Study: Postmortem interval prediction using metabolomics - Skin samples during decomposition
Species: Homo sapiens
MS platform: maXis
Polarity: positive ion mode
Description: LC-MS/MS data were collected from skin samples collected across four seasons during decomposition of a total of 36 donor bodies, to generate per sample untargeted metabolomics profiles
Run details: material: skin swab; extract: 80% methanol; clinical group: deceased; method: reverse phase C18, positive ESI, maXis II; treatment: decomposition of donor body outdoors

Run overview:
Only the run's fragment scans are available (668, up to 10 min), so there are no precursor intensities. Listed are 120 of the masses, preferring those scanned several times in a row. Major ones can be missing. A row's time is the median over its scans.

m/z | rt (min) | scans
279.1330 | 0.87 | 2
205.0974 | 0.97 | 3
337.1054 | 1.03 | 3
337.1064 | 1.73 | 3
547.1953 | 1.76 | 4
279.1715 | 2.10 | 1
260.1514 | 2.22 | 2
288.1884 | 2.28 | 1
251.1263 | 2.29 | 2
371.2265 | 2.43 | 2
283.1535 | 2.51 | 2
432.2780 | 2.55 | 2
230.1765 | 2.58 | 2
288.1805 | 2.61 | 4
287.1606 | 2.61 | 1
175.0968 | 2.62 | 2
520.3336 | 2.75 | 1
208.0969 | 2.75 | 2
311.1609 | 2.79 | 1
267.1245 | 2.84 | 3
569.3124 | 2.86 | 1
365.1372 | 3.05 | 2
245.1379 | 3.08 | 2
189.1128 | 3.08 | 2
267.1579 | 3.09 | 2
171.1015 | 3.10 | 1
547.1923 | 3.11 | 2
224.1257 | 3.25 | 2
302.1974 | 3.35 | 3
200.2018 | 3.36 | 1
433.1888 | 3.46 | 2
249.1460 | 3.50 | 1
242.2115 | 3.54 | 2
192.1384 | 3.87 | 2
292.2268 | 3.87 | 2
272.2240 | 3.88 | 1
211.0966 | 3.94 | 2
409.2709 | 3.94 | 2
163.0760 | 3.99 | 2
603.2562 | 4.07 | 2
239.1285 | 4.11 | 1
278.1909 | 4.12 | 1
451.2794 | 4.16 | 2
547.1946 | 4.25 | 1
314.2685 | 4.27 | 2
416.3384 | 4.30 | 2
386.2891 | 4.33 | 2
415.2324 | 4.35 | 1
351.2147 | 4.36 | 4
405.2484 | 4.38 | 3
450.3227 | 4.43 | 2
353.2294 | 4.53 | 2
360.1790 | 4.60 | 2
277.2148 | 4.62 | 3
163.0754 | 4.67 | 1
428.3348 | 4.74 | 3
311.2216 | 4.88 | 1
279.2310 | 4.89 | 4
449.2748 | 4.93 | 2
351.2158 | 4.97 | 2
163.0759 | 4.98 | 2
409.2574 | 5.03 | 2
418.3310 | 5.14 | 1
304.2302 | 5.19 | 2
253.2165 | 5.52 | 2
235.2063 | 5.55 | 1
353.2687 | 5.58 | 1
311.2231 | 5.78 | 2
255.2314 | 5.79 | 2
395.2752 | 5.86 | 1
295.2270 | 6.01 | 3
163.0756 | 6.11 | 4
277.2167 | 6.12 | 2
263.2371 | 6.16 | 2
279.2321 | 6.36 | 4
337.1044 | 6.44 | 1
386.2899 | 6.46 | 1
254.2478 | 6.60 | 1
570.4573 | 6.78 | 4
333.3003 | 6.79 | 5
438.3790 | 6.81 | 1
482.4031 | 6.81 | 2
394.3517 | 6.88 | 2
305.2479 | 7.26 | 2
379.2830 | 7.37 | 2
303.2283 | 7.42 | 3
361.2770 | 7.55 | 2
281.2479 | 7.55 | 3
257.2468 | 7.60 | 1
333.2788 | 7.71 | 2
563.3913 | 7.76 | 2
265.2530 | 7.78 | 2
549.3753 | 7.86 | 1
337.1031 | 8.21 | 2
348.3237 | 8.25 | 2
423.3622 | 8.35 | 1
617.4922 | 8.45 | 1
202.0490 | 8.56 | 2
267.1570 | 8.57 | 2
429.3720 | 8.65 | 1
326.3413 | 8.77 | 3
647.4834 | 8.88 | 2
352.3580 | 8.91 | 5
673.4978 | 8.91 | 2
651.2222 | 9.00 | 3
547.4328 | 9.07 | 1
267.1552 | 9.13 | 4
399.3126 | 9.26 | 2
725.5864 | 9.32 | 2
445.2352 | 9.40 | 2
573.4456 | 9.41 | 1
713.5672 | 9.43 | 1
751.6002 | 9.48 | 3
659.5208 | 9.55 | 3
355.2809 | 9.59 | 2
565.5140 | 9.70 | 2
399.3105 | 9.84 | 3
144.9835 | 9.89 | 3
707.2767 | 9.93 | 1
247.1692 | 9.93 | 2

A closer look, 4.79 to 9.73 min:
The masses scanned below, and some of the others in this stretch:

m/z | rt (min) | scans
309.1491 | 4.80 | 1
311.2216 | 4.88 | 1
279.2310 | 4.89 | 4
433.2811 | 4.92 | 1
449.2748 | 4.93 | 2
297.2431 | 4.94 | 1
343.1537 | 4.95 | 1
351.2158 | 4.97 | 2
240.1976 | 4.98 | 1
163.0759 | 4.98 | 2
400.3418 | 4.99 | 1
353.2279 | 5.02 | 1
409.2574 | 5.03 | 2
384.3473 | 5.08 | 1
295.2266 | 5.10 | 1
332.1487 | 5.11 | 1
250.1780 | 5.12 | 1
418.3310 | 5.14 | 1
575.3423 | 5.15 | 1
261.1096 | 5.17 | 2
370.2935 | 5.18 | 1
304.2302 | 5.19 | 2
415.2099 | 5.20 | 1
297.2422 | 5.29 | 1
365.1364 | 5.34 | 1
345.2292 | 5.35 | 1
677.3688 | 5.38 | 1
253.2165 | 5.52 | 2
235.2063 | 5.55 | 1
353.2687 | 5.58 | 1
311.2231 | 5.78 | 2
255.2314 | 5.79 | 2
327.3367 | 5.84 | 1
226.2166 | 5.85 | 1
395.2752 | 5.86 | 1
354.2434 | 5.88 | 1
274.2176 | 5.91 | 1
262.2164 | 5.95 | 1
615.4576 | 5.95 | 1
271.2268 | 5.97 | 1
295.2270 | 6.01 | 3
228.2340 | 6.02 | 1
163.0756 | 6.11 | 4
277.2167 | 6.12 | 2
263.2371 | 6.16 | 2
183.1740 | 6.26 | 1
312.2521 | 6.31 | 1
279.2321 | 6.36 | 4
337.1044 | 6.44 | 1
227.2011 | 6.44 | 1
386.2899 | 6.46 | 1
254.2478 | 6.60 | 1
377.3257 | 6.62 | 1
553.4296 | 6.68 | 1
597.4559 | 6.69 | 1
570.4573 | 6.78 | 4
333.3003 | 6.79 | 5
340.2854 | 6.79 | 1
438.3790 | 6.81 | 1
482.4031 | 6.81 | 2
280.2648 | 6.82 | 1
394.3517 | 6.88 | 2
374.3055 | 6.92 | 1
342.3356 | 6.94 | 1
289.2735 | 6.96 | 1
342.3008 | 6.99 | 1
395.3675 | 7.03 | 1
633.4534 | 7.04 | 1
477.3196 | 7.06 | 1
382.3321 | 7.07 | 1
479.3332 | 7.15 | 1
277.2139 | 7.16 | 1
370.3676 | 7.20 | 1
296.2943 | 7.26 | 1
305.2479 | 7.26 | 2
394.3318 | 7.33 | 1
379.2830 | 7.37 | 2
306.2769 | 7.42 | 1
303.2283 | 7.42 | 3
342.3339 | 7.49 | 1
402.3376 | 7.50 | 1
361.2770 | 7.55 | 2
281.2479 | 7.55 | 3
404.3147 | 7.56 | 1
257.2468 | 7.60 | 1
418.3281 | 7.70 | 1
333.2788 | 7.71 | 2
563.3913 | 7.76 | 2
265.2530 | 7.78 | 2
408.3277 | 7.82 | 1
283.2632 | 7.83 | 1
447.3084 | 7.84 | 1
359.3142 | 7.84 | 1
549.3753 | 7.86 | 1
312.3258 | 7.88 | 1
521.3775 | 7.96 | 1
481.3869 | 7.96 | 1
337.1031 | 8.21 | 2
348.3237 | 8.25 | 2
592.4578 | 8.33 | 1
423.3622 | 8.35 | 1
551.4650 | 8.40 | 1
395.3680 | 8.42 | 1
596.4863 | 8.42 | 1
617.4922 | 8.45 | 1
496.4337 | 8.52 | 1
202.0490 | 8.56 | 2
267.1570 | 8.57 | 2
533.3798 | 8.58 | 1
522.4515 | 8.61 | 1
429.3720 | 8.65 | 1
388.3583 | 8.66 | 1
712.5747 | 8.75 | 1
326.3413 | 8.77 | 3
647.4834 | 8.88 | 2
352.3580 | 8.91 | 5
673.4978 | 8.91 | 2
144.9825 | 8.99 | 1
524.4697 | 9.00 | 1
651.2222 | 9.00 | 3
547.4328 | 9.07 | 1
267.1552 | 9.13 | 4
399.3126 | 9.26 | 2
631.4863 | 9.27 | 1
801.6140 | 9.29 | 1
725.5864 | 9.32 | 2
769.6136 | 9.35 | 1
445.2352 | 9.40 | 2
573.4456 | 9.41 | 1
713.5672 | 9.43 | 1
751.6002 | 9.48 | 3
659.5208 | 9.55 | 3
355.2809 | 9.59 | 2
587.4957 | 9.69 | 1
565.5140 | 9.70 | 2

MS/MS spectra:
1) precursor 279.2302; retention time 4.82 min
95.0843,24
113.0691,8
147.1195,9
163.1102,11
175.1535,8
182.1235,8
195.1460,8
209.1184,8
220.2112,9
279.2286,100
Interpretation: Tentative composition C18H31O2+. This scan alone may not settle the call.

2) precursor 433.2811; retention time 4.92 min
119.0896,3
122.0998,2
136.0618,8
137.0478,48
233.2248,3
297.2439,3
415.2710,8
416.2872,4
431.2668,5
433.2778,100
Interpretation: Precursor loses H2O to 415.2710. Tentative formulas, best first: C23H37N4O4+, score 0.11. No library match.

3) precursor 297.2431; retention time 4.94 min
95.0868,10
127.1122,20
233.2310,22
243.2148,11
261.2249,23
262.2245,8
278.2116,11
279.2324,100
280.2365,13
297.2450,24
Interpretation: Composition C18H33O3+; not identified further. This scan alone may not settle the call.
Peak formulas, by exact mass: 297.2450 = precursor | 279.2324 = C18H31O2+ (loss of H2O) | 127.1122 = C8H15O+ | 95.0868 = C7H11+

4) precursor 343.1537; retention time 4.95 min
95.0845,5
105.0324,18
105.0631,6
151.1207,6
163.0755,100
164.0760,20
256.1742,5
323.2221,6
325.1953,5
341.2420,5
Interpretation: [M+H]+ of C20H22O5, probably Di(propylene glycol) dibenzoate, CC(COCC(C)OC(=O)c1ccccc1)OC(=O)c1ccccc1.
Chance of each structure for C20H22O5 [M+H]+: Di(propylene glycol) dibenzoate, CC(COCC(C)OC(=O)c1ccccc1)OC(=O)c1ccccc1: 0.73 | 2-(2-benzoyloxypropoxy)propyl benzoate, CC(COC(=O)c1ccccc1)OCC(C)OC(=O)c1ccccc1: 0.08 | 3-(3-benzoyloxypropoxy)propyl benzoate, O=C(OCCCOCCCOC(=O)c1ccccc1)c1ccccc1: 0.06 | other: 0.13
Peak formulas, by exact mass: 163.0755 = C10H11O2+ from *CC(C)OC(=O)c1ccccc1 | 105.0324 = C7H5O+ benzoyl | 95.0845 = C7H11+

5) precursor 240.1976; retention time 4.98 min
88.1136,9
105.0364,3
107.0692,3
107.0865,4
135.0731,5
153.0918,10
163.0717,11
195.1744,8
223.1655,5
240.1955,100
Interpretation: By mass alone: 107.0865 C8H11+, 88.1136 C5H14N+. No formula scored well. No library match.

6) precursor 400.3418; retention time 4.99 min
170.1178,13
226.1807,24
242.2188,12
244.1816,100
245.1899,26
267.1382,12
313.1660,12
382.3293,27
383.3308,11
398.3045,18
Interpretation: Tentative formulas, best first: C23H46NO4+, score 0.18. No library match.

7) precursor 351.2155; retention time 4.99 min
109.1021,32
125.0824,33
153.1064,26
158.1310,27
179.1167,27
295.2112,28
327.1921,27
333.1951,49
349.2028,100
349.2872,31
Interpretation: By mass alone: 109.1021 C8H13+. No formula scored well. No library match.

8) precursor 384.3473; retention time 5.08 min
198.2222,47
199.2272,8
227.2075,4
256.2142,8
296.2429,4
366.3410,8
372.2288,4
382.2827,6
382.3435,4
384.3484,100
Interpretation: Tentative composition C23H46NO3+.
Peak formulas, by exact mass: 384.3484 = precursor | 366.3410 = C23H44NO2+ (loss of H2O) | 198.2222 = C13H28N+

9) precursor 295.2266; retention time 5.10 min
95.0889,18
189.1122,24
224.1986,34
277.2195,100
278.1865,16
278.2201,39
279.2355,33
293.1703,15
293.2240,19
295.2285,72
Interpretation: Tentative composition C18H31O3+.

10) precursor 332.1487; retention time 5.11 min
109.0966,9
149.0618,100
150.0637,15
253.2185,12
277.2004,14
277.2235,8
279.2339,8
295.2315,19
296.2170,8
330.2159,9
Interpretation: Tentative composition C18H22NO5+. This scan alone may not settle the call. Some main peaks are unassigned, so the spectrum may be mixed.

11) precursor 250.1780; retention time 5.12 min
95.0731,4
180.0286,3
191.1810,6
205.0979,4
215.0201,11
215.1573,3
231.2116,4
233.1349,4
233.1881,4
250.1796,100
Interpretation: Composition C13H25NNaO2+; not identified further. Another ion of the same compound would help confirm this.

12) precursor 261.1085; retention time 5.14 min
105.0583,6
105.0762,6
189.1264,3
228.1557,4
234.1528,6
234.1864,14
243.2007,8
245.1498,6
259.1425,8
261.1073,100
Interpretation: Tentative composition C13H18NaO4+. Another ion of the same compound would help confirm this.

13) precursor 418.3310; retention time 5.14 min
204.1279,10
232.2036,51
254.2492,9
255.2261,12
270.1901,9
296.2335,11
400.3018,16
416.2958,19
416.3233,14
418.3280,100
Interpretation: No formula scored well. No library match.

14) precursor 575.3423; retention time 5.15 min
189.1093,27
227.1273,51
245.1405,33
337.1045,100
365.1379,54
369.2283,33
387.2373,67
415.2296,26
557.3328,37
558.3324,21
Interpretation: Tentative composition C29H51O11+.
Peak formulas, by exact mass: 557.3328 = C29H49O10+ (loss of H2O) | 415.2296 = C21H35O8+ | 387.2373 = C20H35O7+ | 369.2283 = C20H33O6+ | 245.1405 = C12H21O5+ | 227.1273 = C12H19O4+

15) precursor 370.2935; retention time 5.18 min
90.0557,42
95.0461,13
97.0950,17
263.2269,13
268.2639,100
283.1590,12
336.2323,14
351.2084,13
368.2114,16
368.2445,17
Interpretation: Tentative composition C21H40NO4+. This scan alone may not settle the call.

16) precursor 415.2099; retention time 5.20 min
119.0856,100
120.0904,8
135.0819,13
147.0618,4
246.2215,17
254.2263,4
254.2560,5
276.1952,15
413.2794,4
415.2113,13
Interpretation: Likely formula C24H30O6 ([M+H]+, ion C24H31O6+).
Peak formulas, by exact mass: 415.2113 = precursor | 135.0819 = C9H11O+ | 119.0856 = C9H11+

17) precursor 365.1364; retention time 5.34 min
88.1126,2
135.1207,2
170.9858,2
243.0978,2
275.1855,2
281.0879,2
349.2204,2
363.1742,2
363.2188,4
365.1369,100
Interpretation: Composition C20H22NaO5+; not identified further. Another ion of the same compound would help confirm this.

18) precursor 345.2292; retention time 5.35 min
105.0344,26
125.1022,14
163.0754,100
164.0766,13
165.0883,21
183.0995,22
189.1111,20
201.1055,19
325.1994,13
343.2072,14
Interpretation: No formula scored well. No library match.

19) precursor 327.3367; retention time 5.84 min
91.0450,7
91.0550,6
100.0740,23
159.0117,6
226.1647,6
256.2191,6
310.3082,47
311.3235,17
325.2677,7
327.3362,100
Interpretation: Tentative composition C20H43N2O+. This scan alone may not settle the call.

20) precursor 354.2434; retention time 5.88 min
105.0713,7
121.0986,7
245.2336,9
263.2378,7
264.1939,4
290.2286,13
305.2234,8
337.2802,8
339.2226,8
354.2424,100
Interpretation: Precursor loses CH2O2 + H2O to 290.2286. No formula scored well. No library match.

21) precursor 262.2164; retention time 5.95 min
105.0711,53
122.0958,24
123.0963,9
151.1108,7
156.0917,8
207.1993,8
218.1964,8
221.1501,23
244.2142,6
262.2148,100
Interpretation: Tentative composition C17H28NO+. This scan alone may not settle the call.
Chance of each structure for C17H27NO [M+H]+: N-(2-phenylethyl)nonanamide, CCCCCCCCC(=O)NCCc1ccccc1 (in silico): 0.13 | other: 0.87
Peak formulas, by exact mass: 262.2148 = precursor | 151.1108 = C10H15O+ | 122.0958 = C8H12N+ | 105.0711 = C8H9+

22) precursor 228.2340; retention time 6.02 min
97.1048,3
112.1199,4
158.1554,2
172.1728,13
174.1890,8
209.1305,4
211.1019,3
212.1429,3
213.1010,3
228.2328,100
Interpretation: Precursor loses C4H8 to 172.1728. By mass alone: 158.1554 C9H20NO+. No formula scored well. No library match.

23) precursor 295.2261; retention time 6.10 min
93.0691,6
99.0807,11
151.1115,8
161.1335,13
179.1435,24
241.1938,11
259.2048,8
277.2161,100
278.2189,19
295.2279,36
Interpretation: [M+H]+ of C18H30O3. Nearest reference: FA 18:3;O; the fit is partial. The places of the oxygens and of any double bond are not determined. (fatty acid).
Peak formulas, by exact mass: 295.2279 = precursor | 277.2161 = C18H29O2+ (loss of H2O) | 259.2048 = C18H27O+ (loss of 2 H2O) | 241.1938 = C18H25+ (loss of 3 H2O) | 179.1435 = C12H19O+ | 161.1335 = C12H17+ | 151.1115 = C10H15O+ | 99.0807 = C6H11O+ | 93.0691 = C7H9+

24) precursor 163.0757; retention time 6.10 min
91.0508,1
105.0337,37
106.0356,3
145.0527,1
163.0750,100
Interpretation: Composition C10H11O2+; not identified further. May be an in-source fragment.
Peak formulas, by exact mass: 163.0750 = precursor | 105.0337 = C7H5O+ (loss of C3H6O)

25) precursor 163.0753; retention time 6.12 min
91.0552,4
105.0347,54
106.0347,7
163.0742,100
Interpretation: Composition C10H11O2+; not identified further. May be an in-source fragment.
Peak formulas, by exact mass: 163.0742 = precursor | 105.0347 = C7H5O+ (loss of C3H6O) | 91.0552 = C7H7+ (loss of C3H4O2)

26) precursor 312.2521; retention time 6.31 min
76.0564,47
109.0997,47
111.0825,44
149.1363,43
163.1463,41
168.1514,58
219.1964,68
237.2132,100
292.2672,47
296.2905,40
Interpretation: Tentative composition C18H34NO3+. Another ion of the same compound would help confirm this. Some main peaks are unassigned, so the spectrum may be mixed.

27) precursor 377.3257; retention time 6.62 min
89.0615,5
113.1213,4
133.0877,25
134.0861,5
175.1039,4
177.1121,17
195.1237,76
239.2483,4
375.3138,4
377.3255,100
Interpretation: Likely formula C21H44O5 ([M+H]+, ion C21H45O5+). Class: Organooxygen compounds.
Chance of each structure for C21H44O5 [M+H]+: 2-[2-[2-(2-tridecoxyethoxy)ethoxy]ethoxy]ethanol, CCCCCCCCCCCCCOCCOCCOCCOCCO: 0.38 | 2-[2-[2-(2-tridecan-6-yloxyethoxy)ethoxy]ethoxy]ethanol, CCCCCCCC(CCCCC)OCCOCCOCCOCCO: 0.06 | 2-[2-[2-(2-tridecan-7-yloxyethoxy)ethoxy]ethoxy]ethanol, CCCCCCC(CCCCCC)OCCOCCOCCOCCO: 0.06 | 1-[2-[2-[2-(2-pentoxyethoxy)ethoxy]ethoxy]ethoxy]octane, CCCCCCCCOCCOCCOCCOCCOCCCCC: 0.04 | 2-[2-[2-(2-tridecan-5-yloxyethoxy)ethoxy]ethoxy]ethanol, CCCCCCCCC(CCCC)OCCOCCOCCOCCO: 0.04 | other: 0.42
Peak formulas, by exact mass: 377.3255 = precursor | 195.1237 = C8H19O5+

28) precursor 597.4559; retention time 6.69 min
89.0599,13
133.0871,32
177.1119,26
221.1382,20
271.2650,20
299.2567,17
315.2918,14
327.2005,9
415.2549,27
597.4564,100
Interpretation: Likely formula C31H64O10 ([M+H]+, ion C31H65O10+). Class: Organooxygen compounds.
Chance of each structure for C31H64O10 [M+H]+: CCCCCCCCCCCCCOCCOCCOCCOCCOCCOCCOCCOCCOCCO: 0.16 | CC(C)CCCCCCCCCCOCCOCCOCCOCCOCCOCCOCCOCCOCCO: 0.05 | other: 0.79
Peak formulas, by exact mass: 597.4564 = precursor | 415.2549 = C18H39O10+ | 327.2005 = C14H31O8+ | 315.2918 = C19H39O3+ | 299.2567 = C18H35O3+ | 271.2650 = C17H35O2+ | 221.1382 = C10H21O5+ | 177.1119 = C8H17O4+ | 133.0871 = C6H13O3+ | 89.0599 = C4H9O2+

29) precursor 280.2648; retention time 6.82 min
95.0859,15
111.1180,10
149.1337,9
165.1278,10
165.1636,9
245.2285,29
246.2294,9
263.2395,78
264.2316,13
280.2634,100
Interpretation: A weak lead: FA 18:2 amide, C18H33NO, [M+H]+.
Peak formulas, by exact mass: 280.2634 = precursor | 264.2316 = C17H30NO+ (loss of CH4) | 263.2395 = C18H31O+ (loss of NH3) | 245.2285 = C18H29+ (loss of H2O + NH3) | 165.1636 = C12H21+ | 165.1278 = C11H17O+ | 149.1337 = C11H17+ | 111.1180 = C8H15+ | 95.0859 = C7H11+

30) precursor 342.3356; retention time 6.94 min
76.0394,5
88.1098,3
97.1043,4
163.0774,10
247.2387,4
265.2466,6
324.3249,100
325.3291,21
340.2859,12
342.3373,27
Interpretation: Likely formula C21H43NO2 ([M+H]+, ion C21H44NO2+).
Peak formulas, by exact mass: 342.3373 = precursor | 324.3249 = C21H42NO+ (loss of H2O) | 76.0394 = C2H6NO2+

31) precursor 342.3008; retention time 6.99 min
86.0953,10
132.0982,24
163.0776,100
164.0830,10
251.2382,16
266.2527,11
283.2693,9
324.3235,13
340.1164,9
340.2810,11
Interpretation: Composition C20H40NO3+; not identified further. This scan alone may not settle the call. Some main peaks are unassigned, so the spectrum may be mixed.

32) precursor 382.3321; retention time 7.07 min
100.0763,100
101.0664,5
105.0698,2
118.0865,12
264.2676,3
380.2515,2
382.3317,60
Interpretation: A weak lead: FA 18:1 amide of valine, C23H43NO3, [M+H]+.
Peak formulas, by exact mass: 382.3317 = precursor | 118.0865 = C5H12NO2+ | 100.0763 = C5H10NO+

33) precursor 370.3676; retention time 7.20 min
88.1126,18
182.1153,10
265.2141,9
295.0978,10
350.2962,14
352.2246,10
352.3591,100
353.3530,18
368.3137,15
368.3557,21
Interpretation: Composition C23H48NO2+; not identified further.
Peak formulas, by exact mass: 352.3591 = C23H46NO+ (loss of H2O) | 88.1126 = C5H14N+

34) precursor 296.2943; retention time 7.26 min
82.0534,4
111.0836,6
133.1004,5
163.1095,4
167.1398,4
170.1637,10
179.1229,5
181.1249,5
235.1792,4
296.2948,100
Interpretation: No formula scored well. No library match.

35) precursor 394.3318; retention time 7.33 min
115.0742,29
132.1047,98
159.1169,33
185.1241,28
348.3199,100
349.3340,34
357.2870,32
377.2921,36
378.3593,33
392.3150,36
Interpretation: No formula scored well. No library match.

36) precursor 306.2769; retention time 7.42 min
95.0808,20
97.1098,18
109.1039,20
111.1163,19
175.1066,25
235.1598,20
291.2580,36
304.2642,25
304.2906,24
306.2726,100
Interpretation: By mass alone: 111.1163 C8H15+. No formula scored well. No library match.

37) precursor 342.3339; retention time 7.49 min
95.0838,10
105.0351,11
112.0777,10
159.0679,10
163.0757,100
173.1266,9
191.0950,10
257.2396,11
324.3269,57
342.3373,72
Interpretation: Precursor loses H2O to 324.3269. Tentative formulas, best first: C21H44NO2+, score 0.90. Top candidate: [M+H]+ of C21H43NO2. If C21H44NO2+: assigned product ions: 324.3269 C21H42NO+, 95.0838 C7H11+. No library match.

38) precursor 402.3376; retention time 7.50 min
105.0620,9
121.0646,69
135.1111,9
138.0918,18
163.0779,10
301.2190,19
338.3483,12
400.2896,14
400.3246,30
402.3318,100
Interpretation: Tentative formulas, best first: C26H44NO2+, score 0.59; C23H48NO2S+, score 0.32. Top candidate: [M+H]+ of C26H43NO2. If C26H44NO2+: assigned product ions: 301.2190 C20H29O2+, 138.0918 C8H12NO+, 121.0646 C8H9O+. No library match.

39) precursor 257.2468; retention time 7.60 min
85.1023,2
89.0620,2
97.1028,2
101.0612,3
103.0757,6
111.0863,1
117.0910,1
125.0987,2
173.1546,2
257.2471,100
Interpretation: Composition C16H33O2+; not identified further. Class: Fatty Acyls.
Chance of each structure for C16H32O2 [M+H]+: Methyl pentadecanoate, CCCCCCCCCCCCCCC(=O)OC: 0.46 | Tetradecyl acetate, CCCCCCCCCCCCCCOC(C)=O: 0.04 | other: 0.50
Peak formulas, by exact mass: 257.2471 = precursor | 173.1546 = C10H21O2+ (loss of C6H12) | 117.0910 = C6H13O2+ | 103.0757 = C5H11O2+ | 101.0612 = C5H9O2+ | 97.1028 = C7H13+ | 85.1023 = C6H13+

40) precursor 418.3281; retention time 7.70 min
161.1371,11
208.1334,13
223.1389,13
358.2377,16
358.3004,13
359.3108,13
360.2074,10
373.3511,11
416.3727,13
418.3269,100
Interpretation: Tentative composition C24H45NNaO3+. Another ion of the same compound would help confirm this.

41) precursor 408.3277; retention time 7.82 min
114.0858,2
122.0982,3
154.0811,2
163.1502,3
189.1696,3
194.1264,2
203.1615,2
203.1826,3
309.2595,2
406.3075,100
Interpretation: Tentative formulas, best first: C28H42NO+, score 0.20. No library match.

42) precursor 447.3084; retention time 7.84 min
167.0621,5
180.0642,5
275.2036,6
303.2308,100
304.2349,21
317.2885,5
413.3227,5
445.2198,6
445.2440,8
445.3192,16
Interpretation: Tentative composition C27H43O5+.
Peak formulas, by exact mass: 303.2308 = C20H31O2+ | 275.2036 = C18H27O2+

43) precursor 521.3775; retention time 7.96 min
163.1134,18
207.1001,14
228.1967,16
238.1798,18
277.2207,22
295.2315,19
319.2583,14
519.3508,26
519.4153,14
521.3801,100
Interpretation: Tentative composition C29H54NaO6+. Another ion of the same compound would help confirm this.

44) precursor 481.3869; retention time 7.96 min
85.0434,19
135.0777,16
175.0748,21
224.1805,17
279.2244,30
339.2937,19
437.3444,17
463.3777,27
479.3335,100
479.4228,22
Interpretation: Precursor loses H2O to 463.3777. No formula scored well. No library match.

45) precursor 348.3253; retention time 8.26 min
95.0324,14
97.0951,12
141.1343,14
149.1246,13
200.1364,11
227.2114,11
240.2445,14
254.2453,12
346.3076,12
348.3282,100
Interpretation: Tentative composition C21H43NNaO+. Another ion of the same compound would help confirm this.

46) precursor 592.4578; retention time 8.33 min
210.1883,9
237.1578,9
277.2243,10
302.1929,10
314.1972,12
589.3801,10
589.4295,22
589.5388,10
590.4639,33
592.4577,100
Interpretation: Tentative composition C33H63NNaO6+. Another ion of the same compound would help confirm this.

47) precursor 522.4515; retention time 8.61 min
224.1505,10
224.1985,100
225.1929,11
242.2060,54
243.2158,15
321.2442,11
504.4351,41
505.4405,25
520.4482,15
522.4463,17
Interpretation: Tentative composition C32H60NO4+. Some main peaks are unassigned, so the spectrum may be mixed.

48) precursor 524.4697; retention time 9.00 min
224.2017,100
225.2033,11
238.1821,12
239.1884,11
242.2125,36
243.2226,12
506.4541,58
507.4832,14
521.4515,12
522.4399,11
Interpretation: A weak lead: Cer 32:2;O3, C32H61NO4, [M+H]+.
Peak formulas, by exact mass: 506.4541 = C32H60NO3+ (loss of H2O) | 242.2125 = C14H28NO2+ | 238.1821 = C14H24NO2+ | 224.2017 = C14H26NO+

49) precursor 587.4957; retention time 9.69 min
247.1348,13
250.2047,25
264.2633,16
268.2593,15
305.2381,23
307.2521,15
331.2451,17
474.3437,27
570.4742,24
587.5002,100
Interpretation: Tentative composition C36H68NaO4+. Another ion of the same compound would help confirm this.

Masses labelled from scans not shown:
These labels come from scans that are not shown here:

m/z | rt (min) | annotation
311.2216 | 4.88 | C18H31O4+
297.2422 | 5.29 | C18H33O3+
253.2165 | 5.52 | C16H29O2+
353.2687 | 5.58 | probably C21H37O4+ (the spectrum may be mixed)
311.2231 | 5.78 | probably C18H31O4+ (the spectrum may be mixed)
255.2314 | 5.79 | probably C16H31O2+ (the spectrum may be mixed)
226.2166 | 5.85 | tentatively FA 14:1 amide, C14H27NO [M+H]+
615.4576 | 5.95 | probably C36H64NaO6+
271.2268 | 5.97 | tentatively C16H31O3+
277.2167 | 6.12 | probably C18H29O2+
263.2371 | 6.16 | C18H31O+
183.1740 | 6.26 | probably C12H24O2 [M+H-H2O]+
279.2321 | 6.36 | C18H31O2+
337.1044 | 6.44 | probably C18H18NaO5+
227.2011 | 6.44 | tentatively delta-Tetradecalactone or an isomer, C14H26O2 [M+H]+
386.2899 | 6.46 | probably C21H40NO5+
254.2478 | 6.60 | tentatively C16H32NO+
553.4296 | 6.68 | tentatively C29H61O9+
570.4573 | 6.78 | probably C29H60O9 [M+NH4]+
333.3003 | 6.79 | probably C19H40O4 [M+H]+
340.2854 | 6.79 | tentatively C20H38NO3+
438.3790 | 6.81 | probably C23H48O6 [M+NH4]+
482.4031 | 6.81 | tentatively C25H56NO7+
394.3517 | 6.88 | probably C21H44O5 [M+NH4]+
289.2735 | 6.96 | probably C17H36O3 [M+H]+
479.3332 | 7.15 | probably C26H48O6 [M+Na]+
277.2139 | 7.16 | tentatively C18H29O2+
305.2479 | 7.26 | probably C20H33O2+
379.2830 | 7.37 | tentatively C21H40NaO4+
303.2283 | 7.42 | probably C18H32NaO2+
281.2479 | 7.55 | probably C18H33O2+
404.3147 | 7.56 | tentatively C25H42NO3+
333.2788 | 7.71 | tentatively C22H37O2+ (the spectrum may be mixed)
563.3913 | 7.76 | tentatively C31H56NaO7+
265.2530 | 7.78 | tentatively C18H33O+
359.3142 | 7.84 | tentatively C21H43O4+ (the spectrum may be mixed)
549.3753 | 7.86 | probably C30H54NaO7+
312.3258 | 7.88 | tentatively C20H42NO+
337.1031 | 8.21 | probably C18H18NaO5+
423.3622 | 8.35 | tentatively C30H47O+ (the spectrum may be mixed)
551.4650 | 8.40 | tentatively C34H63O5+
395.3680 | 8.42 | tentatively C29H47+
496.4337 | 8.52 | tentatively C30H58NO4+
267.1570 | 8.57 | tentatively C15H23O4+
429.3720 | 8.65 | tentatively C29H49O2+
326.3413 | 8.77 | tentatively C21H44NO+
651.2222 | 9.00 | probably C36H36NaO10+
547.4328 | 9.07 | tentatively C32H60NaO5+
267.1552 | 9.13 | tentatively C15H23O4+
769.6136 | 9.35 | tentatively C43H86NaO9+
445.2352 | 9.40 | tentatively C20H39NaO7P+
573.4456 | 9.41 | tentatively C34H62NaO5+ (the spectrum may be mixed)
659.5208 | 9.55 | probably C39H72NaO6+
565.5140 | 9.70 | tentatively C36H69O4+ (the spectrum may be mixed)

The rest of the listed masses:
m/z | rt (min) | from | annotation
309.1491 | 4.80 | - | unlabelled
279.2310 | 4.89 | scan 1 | tentatively C18H31O2+
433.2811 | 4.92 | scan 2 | unlabelled
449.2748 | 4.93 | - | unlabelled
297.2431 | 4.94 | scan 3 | probably C18H33O3+
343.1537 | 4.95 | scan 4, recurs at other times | likely Di(propylene glycol) dibenzoate, C20H22O5 [M+H]+, usually a lab contaminant (perhaps background, or a peak's tail)
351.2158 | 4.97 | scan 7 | unlabelled
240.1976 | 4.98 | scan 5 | unlabelled
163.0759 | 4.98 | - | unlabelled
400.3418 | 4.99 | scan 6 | unlabelled
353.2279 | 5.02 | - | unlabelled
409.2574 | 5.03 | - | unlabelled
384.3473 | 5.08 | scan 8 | tentatively C23H46NO3+
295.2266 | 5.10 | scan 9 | tentatively C18H31O3+
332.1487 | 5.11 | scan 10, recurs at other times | tentatively C18H22NO5+ (the spectrum may be mixed) (perhaps background, or a peak's tail)
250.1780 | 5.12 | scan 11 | probably C13H25NNaO2+
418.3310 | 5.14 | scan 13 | unlabelled
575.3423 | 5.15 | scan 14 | tentatively C29H51O11+
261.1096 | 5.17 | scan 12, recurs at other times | tentatively C13H18NaO4+ (perhaps background, or a peak's tail)
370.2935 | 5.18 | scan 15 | tentatively C21H40NO4+
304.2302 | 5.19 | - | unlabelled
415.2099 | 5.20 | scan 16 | probably C24H30O6 [M+H]+
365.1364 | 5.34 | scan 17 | probably C20H22NaO5+
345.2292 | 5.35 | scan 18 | unlabelled
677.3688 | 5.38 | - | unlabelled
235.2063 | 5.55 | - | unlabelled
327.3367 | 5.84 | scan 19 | tentatively C20H43N2O+
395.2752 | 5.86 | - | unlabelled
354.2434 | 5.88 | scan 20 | unlabelled
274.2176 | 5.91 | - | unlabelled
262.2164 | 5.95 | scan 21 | tentatively C17H28NO+
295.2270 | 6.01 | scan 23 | tentatively FA 18:3;O or an isomer, C18H30O3 [M+H]+
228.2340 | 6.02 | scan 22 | unlabelled
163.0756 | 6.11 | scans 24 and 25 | C10H11O2+
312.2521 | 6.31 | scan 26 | tentatively C18H34NO3+ (the spectrum may be mixed)
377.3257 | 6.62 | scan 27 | probably C21H44O5 [M+H]+
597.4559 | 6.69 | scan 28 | probably C31H64O10 [M+H]+
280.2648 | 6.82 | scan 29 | tentatively FA 18:2 amide, C18H33NO [M+H]+
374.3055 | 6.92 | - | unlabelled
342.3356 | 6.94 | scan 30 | probably C21H43NO2 [M+H]+
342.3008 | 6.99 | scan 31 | probably C20H40NO3+ (the spectrum may be mixed)
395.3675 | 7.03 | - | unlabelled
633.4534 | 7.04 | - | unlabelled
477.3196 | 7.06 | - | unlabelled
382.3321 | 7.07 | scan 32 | tentatively FA 18:1 amide of valine, C23H43NO3 [M+H]+
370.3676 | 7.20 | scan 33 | C23H48NO2+
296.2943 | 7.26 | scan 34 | unlabelled
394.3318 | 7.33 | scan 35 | unlabelled
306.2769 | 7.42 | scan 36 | unlabelled
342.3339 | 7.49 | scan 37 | unlabelled
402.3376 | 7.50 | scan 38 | unlabelled
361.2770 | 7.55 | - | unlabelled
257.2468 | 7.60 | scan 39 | C16H33O2+
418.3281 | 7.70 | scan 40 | tentatively C24H45NNaO3+
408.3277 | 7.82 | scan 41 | unlabelled
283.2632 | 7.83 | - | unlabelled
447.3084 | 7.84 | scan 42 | tentatively C27H43O5+
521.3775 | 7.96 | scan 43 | tentatively C29H54NaO6+
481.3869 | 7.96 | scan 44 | unlabelled
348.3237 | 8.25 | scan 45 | tentatively C21H43NNaO+
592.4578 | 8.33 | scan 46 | tentatively C33H63NNaO6+
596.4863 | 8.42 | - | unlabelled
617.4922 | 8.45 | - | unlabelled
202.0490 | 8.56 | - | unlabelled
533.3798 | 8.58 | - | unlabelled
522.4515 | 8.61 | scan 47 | tentatively C32H60NO4+ (the spectrum may be mixed)
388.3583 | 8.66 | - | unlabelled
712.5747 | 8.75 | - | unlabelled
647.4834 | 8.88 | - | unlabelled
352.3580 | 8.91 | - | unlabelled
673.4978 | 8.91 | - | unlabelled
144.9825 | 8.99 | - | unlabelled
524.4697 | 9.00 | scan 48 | tentatively Cer 32:2;O3, C32H61NO4 [M+H]+
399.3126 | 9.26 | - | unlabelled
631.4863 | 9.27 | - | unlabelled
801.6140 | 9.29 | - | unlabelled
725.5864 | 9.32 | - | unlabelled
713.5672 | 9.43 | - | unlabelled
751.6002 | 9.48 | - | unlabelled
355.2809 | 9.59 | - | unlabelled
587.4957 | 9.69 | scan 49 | tentatively C36H68NaO4+